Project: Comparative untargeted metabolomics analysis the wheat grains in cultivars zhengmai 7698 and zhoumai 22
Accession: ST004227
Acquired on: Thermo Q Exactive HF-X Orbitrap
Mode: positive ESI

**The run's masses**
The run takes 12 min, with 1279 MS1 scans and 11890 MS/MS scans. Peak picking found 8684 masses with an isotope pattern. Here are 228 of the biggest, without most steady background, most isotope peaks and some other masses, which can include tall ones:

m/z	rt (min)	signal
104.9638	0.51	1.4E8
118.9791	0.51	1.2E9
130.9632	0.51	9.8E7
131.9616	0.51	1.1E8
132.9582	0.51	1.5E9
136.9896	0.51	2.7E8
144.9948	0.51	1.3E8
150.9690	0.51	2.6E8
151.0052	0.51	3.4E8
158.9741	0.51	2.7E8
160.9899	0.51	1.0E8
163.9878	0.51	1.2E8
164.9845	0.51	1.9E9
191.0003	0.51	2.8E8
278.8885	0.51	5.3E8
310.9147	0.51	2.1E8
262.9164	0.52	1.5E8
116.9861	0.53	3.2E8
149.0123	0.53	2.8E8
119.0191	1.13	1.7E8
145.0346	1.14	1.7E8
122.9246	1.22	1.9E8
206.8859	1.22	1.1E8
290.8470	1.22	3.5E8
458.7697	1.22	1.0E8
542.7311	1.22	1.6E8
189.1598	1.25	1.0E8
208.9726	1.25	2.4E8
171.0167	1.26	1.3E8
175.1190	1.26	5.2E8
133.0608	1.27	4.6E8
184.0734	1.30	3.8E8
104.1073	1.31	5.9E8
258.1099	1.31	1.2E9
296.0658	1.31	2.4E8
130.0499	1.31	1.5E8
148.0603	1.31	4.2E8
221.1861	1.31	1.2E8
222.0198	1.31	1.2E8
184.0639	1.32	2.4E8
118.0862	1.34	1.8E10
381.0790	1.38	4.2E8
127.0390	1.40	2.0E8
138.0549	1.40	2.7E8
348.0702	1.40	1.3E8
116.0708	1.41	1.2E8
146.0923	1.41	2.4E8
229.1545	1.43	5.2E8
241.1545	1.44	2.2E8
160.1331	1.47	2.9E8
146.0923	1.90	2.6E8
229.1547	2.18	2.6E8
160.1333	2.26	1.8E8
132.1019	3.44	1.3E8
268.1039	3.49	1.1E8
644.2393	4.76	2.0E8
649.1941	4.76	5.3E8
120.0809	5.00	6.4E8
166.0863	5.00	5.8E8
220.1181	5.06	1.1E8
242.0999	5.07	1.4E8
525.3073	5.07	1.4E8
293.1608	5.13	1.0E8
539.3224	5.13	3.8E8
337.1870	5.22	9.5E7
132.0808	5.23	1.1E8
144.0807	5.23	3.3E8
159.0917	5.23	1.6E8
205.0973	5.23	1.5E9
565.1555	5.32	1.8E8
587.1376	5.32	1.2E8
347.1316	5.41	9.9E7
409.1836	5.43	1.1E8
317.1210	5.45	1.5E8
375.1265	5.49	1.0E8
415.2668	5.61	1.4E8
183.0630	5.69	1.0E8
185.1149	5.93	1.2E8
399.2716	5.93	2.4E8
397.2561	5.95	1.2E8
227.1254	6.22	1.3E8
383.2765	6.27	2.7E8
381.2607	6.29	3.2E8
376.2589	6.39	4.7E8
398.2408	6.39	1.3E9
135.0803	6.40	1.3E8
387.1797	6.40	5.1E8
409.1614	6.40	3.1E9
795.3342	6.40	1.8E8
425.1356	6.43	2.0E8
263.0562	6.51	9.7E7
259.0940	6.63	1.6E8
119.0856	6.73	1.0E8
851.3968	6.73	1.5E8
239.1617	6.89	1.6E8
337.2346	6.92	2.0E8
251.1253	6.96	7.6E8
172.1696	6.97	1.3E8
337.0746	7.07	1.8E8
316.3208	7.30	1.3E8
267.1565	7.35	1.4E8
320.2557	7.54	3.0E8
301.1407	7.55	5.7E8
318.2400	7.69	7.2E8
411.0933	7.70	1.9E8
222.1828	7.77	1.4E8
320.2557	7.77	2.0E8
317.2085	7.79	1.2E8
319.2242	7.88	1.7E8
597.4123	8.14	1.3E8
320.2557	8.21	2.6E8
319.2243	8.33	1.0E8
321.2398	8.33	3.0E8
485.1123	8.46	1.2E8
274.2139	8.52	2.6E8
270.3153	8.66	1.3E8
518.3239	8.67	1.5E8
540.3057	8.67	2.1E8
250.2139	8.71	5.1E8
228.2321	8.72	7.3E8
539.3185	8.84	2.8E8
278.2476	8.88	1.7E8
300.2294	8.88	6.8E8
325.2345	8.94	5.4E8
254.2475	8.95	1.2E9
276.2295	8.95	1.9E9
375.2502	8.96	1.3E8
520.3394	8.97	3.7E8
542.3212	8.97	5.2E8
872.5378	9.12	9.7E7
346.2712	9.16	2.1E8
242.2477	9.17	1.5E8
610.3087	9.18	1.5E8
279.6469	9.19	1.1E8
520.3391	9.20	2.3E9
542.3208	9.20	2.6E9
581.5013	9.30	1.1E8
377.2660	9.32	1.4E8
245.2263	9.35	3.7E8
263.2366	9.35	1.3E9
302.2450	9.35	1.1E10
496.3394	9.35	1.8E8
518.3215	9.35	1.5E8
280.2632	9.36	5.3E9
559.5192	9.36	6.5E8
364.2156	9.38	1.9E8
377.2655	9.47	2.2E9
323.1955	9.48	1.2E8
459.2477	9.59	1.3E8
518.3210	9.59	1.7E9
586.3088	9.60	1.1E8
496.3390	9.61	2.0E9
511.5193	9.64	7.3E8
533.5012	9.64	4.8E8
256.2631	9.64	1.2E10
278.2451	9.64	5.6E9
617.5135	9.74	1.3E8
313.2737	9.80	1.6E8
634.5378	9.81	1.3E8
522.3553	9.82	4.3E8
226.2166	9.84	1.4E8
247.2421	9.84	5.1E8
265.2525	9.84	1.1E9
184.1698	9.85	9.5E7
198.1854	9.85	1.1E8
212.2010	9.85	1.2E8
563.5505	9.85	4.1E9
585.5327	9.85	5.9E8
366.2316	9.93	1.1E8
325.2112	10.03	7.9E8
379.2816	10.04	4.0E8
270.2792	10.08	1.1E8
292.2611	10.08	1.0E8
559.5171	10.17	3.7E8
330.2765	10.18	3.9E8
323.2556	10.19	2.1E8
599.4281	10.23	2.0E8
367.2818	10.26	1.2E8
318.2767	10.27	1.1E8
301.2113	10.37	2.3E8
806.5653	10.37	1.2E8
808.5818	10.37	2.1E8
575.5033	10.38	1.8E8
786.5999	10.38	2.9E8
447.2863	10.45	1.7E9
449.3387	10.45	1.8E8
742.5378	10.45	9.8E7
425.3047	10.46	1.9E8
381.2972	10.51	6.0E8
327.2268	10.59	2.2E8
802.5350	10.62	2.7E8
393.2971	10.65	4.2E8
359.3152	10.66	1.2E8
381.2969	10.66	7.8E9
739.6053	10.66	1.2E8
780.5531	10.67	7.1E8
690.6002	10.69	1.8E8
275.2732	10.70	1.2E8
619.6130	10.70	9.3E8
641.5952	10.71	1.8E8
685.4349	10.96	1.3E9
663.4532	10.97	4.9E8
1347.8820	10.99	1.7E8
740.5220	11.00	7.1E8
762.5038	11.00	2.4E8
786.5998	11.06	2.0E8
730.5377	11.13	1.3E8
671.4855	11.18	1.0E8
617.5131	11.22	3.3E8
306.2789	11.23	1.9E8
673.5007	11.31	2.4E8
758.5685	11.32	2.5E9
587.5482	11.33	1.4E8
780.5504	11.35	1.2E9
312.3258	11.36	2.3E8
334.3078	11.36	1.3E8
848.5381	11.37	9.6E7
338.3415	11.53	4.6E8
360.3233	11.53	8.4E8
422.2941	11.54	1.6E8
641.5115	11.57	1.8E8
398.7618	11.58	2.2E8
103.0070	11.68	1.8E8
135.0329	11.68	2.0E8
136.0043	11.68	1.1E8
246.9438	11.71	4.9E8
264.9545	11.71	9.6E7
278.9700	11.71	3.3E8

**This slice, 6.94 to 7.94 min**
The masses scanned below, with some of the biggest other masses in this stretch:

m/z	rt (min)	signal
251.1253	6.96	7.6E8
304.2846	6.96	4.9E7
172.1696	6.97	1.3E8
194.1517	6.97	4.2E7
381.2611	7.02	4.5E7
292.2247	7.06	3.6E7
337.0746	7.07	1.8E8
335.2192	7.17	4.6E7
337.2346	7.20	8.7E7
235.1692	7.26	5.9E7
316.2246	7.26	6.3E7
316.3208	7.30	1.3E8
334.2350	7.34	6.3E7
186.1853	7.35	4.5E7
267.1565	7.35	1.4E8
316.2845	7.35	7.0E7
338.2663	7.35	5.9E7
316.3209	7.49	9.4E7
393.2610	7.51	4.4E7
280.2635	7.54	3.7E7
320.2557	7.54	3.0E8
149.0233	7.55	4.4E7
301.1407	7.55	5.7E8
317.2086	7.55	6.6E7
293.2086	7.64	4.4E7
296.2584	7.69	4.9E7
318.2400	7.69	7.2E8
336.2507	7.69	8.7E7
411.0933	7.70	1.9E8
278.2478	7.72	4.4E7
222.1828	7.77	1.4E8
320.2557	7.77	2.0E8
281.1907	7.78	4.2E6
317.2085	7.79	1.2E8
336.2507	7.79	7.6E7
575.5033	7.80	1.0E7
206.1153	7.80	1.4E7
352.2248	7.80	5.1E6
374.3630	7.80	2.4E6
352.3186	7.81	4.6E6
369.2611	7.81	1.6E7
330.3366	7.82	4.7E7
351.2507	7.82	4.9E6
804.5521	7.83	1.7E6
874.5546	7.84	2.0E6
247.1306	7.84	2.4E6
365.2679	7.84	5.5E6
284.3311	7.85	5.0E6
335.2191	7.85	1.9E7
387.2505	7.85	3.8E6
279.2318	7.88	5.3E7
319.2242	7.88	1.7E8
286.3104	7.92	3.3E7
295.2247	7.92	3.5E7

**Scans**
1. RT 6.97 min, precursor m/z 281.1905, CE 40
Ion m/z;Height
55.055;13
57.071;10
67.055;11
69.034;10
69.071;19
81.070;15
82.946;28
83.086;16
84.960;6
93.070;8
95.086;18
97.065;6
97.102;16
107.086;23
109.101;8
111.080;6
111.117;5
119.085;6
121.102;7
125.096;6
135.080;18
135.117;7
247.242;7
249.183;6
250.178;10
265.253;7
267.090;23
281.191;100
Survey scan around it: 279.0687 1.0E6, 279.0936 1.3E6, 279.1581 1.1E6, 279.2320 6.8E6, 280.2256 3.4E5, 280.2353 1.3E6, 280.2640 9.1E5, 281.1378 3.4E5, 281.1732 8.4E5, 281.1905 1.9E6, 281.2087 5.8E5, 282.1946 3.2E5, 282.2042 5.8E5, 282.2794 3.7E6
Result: Low-mass fragments fit 135.117 C10H15+, 121.102 C9H13+, 119.085 C9H11+, 111.117 C8H15+, 109.101 C8H13+, 107.086 C8H11+, 97.102 C7H13+, 97.065 C6H9O+, 95.086 C7H11+, 93.070 C7H9+, 83.086 C6H11+, 81.070 C6H9+, 69.071 C5H9+, 69.034 C4H5O+, 67.055 C5H7+, 57.071 C4H9+, 55.055 C4H7+. No confident formula. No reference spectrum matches.

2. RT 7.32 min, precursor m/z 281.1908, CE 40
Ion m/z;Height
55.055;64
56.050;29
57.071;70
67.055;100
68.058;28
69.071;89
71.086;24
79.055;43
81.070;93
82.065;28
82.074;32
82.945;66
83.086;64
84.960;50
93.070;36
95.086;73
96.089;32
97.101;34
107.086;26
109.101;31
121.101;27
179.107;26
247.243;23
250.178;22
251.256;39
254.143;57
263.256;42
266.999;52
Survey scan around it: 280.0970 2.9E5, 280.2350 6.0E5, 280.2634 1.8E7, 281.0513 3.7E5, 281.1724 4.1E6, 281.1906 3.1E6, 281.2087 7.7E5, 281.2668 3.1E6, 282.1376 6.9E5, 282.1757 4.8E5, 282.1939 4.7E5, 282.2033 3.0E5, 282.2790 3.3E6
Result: Low-mass fragments fit 121.101 C9H13+, 109.101 C8H13+, 107.086 C8H11+, 97.101 C7H13+, 95.086 C7H11+, 93.070 C7H9+, 83.086 C6H11+, 81.070 C6H9+, 79.055 C6H7+, 71.086 C5H11+, 69.071 C5H9+, 67.055 C5H7+, 57.071 C4H9+, 56.050 C3H6N+, 55.055 C4H7+. No confident formula. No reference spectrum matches. The spectrum may be mixed.

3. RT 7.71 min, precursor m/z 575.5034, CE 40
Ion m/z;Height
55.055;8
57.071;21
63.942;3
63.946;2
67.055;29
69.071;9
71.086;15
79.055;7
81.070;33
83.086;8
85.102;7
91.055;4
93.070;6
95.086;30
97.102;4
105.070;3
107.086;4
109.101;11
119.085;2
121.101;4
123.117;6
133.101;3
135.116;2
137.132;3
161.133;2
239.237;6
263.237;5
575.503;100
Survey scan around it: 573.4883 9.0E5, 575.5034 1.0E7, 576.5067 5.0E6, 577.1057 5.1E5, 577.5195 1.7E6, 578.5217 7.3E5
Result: Ion C37H67O4+, likely [M+H-H2O]+ of C37H68O5; structure open. Confidence 0.95. Class: Glycerolipids.
Peak assignments: 55.055 C4H7+; 57.071 C4H9+; 67.055 C5H7+; 69.071 C5H9+; 71.086 C5H11+; 79.055 C6H7+; 81.070 C6H9+; 83.086 C6H11+; 85.102 C6H13+; 91.055 C7H7+; 93.070 C7H9+; 95.086 C7H11+; 97.102 C7H13+; 105.070 C8H9+; 107.086 C8H11+; 109.101 C8H13+; 119.085 C9H11+; 121.101 C9H13+; 123.117 C9H15+; 133.101 C10H13+; 135.116 C10H15+; 137.132 C10H17+; 161.133 C12H17+; 239.237 C16H31O+; 263.237 C18H31O+; 575.503 C37H67O4+ precursor

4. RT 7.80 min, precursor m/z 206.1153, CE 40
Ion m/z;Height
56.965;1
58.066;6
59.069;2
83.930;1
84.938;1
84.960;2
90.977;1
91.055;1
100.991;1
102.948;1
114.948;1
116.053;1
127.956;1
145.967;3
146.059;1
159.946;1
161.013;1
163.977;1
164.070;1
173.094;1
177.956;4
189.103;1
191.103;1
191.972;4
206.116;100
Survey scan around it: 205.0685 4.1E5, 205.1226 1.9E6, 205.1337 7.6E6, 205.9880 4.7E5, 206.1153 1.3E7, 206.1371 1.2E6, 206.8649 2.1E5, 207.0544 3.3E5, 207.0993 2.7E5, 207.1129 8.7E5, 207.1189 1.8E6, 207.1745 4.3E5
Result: Low-mass fragments fit 58.066 C3H8N+. No confident formula. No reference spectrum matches.

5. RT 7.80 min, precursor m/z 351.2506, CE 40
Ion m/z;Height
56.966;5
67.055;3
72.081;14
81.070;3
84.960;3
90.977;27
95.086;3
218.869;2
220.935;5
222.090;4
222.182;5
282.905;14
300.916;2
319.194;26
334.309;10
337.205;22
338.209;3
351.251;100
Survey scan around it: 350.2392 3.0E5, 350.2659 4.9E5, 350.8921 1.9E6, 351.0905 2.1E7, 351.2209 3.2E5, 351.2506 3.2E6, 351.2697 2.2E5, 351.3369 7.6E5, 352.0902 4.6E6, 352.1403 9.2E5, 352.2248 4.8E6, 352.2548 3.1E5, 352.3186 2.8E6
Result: Composition C19H36NaO4+; not identified further. Another ion of the same compound would help confirm this. The spectrum may be mixed.

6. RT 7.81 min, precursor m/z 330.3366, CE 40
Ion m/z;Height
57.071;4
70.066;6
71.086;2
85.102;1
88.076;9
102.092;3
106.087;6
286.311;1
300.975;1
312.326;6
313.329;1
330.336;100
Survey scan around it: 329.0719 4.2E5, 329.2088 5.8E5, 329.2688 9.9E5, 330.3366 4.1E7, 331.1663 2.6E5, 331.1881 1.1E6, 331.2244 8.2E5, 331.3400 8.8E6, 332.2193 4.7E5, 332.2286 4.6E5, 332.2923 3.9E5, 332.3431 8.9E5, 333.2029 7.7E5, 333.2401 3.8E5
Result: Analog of Lauryldiethanolamine (CCCCCCCCCCCCN(CCO)CCO); mass difference +56.0626, +C4H8. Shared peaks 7, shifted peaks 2. Formula C20H43NO2, [M+H]+. Likely change: C4H8 more (longer chain). Treat the relationship as a lead only.
Peak assignments: 57.071 C4H9+; 70.066 C4H8N+; 71.086 C5H11+; 85.102 C6H13+; 88.076 C4H10NO+; 102.092 C5H12NO+; 106.087 C4H12NO2+; 286.311 C18H40NO+ loss of C2H4O; 312.326 C20H42NO+ loss of H2O; 330.336 C20H44NO2+ precursor

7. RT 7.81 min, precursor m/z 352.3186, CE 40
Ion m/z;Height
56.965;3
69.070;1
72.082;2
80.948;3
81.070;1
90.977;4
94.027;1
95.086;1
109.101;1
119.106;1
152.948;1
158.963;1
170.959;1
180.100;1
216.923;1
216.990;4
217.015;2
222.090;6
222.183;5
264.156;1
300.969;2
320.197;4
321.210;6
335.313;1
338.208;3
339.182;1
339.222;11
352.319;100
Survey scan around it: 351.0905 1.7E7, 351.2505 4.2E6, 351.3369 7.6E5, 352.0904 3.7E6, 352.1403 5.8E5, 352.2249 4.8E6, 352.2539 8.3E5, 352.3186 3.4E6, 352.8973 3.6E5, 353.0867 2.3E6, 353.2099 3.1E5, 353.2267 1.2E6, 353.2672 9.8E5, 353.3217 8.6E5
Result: Elutes with scan 6, and together they fit one molecule, C20H43NO2, as [M+H]+ there and [M+Na]+ here. The ion is then C20H43NNaO2+.

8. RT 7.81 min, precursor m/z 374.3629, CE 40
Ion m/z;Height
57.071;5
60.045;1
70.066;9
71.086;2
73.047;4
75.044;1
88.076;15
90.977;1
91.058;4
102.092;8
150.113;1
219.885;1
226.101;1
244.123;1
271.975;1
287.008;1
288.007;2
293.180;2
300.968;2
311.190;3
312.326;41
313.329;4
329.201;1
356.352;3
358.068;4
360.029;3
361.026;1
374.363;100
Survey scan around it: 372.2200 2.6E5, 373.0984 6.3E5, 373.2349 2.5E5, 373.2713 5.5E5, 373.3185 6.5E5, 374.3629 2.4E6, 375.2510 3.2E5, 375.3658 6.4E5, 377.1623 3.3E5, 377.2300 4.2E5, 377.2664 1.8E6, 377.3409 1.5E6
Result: [M+H]+ of C22H47NO3; a weak lead is 2-[hexadecyl-[2-(2-hydroxyethoxy)ethyl]amino]ethanol, CCCCCCCCCCCCCCCCN(CCO)CCOCCO or something close to it. Confidence 0.58.
Peak assignments: 57.071 C4H9+; 70.066 C4H8N+; 71.086 C5H11+; 88.076 C4H10NO+; 102.092 C5H12NO+; 312.326 C20H42NO+ loss of C2H6O2; 356.352 C22H46NO2+ loss of H2O; 374.363 C22H48NO3+ precursor

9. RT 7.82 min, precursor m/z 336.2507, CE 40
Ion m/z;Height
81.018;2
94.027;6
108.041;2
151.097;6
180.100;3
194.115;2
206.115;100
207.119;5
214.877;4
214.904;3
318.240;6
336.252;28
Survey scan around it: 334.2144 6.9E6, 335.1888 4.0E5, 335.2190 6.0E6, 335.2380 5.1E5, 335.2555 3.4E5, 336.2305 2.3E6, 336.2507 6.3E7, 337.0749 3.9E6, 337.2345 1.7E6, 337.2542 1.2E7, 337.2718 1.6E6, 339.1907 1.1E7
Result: Composition C18H35NNaO3+; not identified further. Another ion of the same compound would help confirm this. Confidence 0.90.
Peak assignments: 94.027 C3H5NNaO+; 206.115 C10H17NNaO2+; 318.240 C18H33NNaO2+ loss of H2O; 336.252 C18H35NNaO3+ precursor

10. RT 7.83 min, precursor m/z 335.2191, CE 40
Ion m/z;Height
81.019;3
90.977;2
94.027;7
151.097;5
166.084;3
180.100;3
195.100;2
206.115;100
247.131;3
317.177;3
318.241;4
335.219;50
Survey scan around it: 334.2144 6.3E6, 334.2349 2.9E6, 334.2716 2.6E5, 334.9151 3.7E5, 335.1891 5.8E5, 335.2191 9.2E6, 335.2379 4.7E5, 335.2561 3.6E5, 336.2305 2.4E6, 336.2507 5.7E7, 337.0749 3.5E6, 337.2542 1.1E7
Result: Ranked ion formulas (unconfirmed): C15H31N2O6+ 0.08. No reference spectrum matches.

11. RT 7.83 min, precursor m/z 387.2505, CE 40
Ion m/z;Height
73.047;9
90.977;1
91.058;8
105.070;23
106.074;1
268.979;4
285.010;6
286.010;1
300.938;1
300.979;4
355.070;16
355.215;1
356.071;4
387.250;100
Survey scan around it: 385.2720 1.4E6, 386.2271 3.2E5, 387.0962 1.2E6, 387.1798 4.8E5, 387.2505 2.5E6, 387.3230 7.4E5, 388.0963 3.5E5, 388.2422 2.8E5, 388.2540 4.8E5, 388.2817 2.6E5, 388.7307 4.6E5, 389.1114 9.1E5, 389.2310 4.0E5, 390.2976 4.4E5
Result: Composition C22H36NaO4+; not identified further. Another ion of the same compound would help confirm this.

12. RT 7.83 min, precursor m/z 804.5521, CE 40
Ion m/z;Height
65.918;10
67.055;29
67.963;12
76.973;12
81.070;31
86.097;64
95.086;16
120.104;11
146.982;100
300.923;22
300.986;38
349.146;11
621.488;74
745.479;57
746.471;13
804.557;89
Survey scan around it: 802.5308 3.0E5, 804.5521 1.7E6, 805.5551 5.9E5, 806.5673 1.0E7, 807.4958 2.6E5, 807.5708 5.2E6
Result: A weak lead: PC 36:4, C44H80NO8P, [M+Na]+. Confidence 0.56.
Peak assignments: 67.055 C5H7+; 81.070 C6H9+; 86.097 C5H12N+; 95.086 C7H11+; 146.982 C2H5NaO4P+; 349.146 C22H21O4+; 745.479 C41H71NaO8P+ loss of C3H9N; 804.557 C44H80NNaO8P+ precursor

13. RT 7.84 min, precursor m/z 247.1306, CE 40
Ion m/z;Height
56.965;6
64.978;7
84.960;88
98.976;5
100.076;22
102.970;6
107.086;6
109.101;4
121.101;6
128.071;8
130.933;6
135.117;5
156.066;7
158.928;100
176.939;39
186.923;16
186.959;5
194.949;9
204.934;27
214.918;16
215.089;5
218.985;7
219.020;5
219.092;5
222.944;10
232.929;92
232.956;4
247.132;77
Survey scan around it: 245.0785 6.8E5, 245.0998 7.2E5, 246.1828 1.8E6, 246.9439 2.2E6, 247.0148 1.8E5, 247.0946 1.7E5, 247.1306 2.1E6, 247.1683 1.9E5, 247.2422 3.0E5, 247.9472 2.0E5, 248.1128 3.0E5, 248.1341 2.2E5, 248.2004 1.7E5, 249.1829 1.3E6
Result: Ion formula probably C11H15N6O+. This spectrum alone may not be enough to confirm it. Much of the strong signal is not assigned to this ion. The spectrum may be mixed.

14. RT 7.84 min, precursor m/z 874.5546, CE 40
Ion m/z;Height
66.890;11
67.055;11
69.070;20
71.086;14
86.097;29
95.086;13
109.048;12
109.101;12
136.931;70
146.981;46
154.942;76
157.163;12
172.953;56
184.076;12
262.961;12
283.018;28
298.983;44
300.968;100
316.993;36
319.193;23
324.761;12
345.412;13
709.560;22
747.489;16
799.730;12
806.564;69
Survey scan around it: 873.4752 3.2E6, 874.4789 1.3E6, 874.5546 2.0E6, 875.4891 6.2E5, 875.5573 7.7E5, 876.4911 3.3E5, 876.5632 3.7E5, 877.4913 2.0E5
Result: Low-mass fragments fit 109.101 C8H13+, 95.086 C7H11+, 86.097 C5H12N+, 71.086 C5H11+, 69.070 C5H9+, 67.055 C5H7+. No confident formula. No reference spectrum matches.

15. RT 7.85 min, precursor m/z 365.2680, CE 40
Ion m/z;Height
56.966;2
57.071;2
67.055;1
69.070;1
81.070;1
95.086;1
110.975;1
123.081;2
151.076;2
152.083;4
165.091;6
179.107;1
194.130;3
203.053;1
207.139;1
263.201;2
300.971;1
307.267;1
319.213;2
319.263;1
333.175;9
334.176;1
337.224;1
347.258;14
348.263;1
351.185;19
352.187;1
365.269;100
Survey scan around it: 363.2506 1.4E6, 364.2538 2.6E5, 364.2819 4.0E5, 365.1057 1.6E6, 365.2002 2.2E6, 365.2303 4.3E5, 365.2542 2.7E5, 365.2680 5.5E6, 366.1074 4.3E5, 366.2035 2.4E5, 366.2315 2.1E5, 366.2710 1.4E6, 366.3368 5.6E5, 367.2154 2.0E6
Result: Ion formula probably C22H37O4+. This spectrum alone may not be enough to confirm it.

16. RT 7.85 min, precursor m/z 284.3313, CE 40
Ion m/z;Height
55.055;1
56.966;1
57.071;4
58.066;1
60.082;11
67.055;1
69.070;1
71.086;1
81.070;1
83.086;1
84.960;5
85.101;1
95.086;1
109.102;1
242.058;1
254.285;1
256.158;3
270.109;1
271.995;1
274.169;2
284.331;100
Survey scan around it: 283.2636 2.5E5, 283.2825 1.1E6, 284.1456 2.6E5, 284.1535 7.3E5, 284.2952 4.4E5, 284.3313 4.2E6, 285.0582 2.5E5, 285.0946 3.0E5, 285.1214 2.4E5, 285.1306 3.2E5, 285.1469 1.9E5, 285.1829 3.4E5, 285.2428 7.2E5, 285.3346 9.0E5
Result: Composition C19H42N+; not identified further. Confidence 1.00.
Peak assignments: 55.055 C4H7+; 57.071 C4H9+; 58.066 C3H8N+; 60.082 C3H10N+; 69.070 C5H9+; 71.086 C5H11+; 83.086 C6H11+; 85.101 C6H13+; 254.285 C17H36N+ loss of C2H6; 284.331 C19H42N+ precursor

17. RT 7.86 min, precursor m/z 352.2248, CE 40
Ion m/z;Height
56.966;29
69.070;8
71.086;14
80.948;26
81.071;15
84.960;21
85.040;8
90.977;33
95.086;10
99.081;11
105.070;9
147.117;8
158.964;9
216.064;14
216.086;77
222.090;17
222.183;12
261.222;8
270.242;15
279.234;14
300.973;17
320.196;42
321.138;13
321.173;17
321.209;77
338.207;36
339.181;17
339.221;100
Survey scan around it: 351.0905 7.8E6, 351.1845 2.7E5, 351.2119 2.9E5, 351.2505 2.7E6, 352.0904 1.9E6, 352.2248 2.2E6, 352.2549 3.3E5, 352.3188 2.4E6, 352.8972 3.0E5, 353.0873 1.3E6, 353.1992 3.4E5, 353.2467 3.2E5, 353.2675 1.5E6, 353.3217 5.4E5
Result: Low-mass fragments fit 147.117 C11H15+, 105.070 C8H9+, 99.081 C6H11O+, 95.086 C7H11+, 85.040 C3H5N2O+, 81.071 C6H9+, 71.086 C5H11+, 69.070 C5H9+. No confident formula. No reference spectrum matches. The spectrum may be mixed.

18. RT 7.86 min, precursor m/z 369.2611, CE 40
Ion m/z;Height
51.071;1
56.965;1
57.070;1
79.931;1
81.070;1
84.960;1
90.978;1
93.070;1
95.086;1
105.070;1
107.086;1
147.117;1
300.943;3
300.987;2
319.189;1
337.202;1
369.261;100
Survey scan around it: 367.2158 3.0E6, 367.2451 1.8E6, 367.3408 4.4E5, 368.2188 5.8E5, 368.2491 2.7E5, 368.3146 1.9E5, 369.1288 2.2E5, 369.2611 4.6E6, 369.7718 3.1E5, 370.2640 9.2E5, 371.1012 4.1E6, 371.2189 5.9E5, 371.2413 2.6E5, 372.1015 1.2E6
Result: Low-mass fragments fit 147.117 C11H15+, 107.086 C8H11+, 105.070 C8H9+, 95.086 C7H11+, 93.070 C7H9+, 81.070 C6H9+, 57.070 C4H9+. No confident formula. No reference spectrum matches.

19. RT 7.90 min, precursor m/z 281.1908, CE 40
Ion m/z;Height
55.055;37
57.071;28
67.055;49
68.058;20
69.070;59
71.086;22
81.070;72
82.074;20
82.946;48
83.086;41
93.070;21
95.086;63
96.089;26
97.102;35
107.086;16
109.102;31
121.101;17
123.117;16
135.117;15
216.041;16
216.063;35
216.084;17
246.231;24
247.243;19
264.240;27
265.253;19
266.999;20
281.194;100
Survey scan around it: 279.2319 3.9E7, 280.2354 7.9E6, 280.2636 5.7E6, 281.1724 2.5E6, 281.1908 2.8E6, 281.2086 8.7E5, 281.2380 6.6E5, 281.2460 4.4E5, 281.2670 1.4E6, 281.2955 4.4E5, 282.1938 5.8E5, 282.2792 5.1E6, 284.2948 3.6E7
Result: Low-mass fragments fit 135.117 C10H15+, 123.117 C9H15+, 121.101 C9H13+, 109.102 C8H13+, 107.086 C8H11+, 97.102 C7H13+, 95.086 C7H11+, 93.070 C7H9+, 83.086 C6H11+, 81.070 C6H9+, 71.086 C5H11+, 69.070 C5H9+, 67.055 C5H7+, 57.071 C4H9+, 55.055 C4H7+. No confident formula. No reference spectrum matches. The spectrum may be mixed.

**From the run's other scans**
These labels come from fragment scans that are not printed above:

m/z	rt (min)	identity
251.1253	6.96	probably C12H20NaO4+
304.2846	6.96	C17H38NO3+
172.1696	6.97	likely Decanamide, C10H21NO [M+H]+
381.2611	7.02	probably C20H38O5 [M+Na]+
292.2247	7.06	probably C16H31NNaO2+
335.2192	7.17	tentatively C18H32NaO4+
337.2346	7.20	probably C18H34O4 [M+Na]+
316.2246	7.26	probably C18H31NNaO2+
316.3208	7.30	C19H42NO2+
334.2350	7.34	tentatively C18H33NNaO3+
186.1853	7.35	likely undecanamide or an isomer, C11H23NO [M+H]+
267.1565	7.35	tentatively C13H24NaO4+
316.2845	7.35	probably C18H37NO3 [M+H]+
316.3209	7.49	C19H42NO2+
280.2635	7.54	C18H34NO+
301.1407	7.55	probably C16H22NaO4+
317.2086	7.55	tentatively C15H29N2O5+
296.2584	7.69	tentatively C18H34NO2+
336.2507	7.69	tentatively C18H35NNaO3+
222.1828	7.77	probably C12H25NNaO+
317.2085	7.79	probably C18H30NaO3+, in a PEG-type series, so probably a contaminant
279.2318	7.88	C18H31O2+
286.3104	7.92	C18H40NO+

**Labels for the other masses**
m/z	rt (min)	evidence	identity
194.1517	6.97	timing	probably [M+Na]+ of the molecule that gives 172.1696 (likely Decanamide)
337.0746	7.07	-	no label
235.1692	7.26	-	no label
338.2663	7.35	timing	probably [M+Na]+ of the molecule that gives 316.2845 (C18H37NO3)
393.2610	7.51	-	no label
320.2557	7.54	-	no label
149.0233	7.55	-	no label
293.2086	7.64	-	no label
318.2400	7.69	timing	probably [M+Na]+ of the molecule that gives 296.2584 (tentatively C18H33NO2)
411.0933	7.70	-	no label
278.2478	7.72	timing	probably [M+H-H2O]+ of the molecule that gives 296.2584 (tentatively C18H33NO2)
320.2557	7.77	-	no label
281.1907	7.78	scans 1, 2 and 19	no label
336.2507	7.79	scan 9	probably C18H35NNaO3+
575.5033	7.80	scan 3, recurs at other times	probably C37H68O5 [M+H-H2O]+ (perhaps background, or a peak's tail)
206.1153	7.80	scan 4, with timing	probably an in-source fragment of the molecule that gives 336.2507 (C18H35NNaO3+)
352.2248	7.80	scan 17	no label
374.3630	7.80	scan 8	tentatively 2-[hexadecyl-[2-(2-hydroxyethoxy)ethyl]amino]ethanol or an isomer, C22H47NO3 [M+H]+, usually a lab contaminant
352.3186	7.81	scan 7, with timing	probably [M+Na]+ of the molecule that gives 330.3366 (C20H43NO2)
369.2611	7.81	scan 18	no label
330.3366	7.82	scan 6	probably C20H43NO2 [M+H]+
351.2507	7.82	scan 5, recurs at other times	probably C19H36NaO4+ (the spectrum may be mixed) (perhaps background, or a peak's tail)
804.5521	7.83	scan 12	tentatively PC 36:4, C44H80NO8P [M+Na]+
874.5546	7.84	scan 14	no label
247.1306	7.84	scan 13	tentatively C11H15N6O+ (the spectrum may be mixed)
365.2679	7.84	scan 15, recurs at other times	tentatively C22H37O4+ (perhaps background, or a peak's tail)
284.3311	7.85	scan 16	C19H42N+
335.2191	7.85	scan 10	no label
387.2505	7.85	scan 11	probably C22H36NaO4+
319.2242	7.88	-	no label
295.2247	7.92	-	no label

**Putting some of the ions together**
- At 6.97 min, 2 masses probably come from one molecule, likely Decanamide (C10H21NO): 172.1696 [M+H]+ and 194.1517 [M+Na]+.
- At 7.35 min, 2 masses probably come from one molecule, C18H37NO3: 316.2845 [M+H]+ and 338.2663 [M+Na]+.
- At 7.69 min, 3 masses probably come from one molecule, C18H33NO2: 296.2584 [M+H]+, 318.2400 [M+Na]+ and 278.2478 [M+H-H2O]+.
- At 7.82 min, 2 masses probably come from one molecule, C20H43NO2: 330.3366 [M+H]+ and 352.3186 [M+Na]+.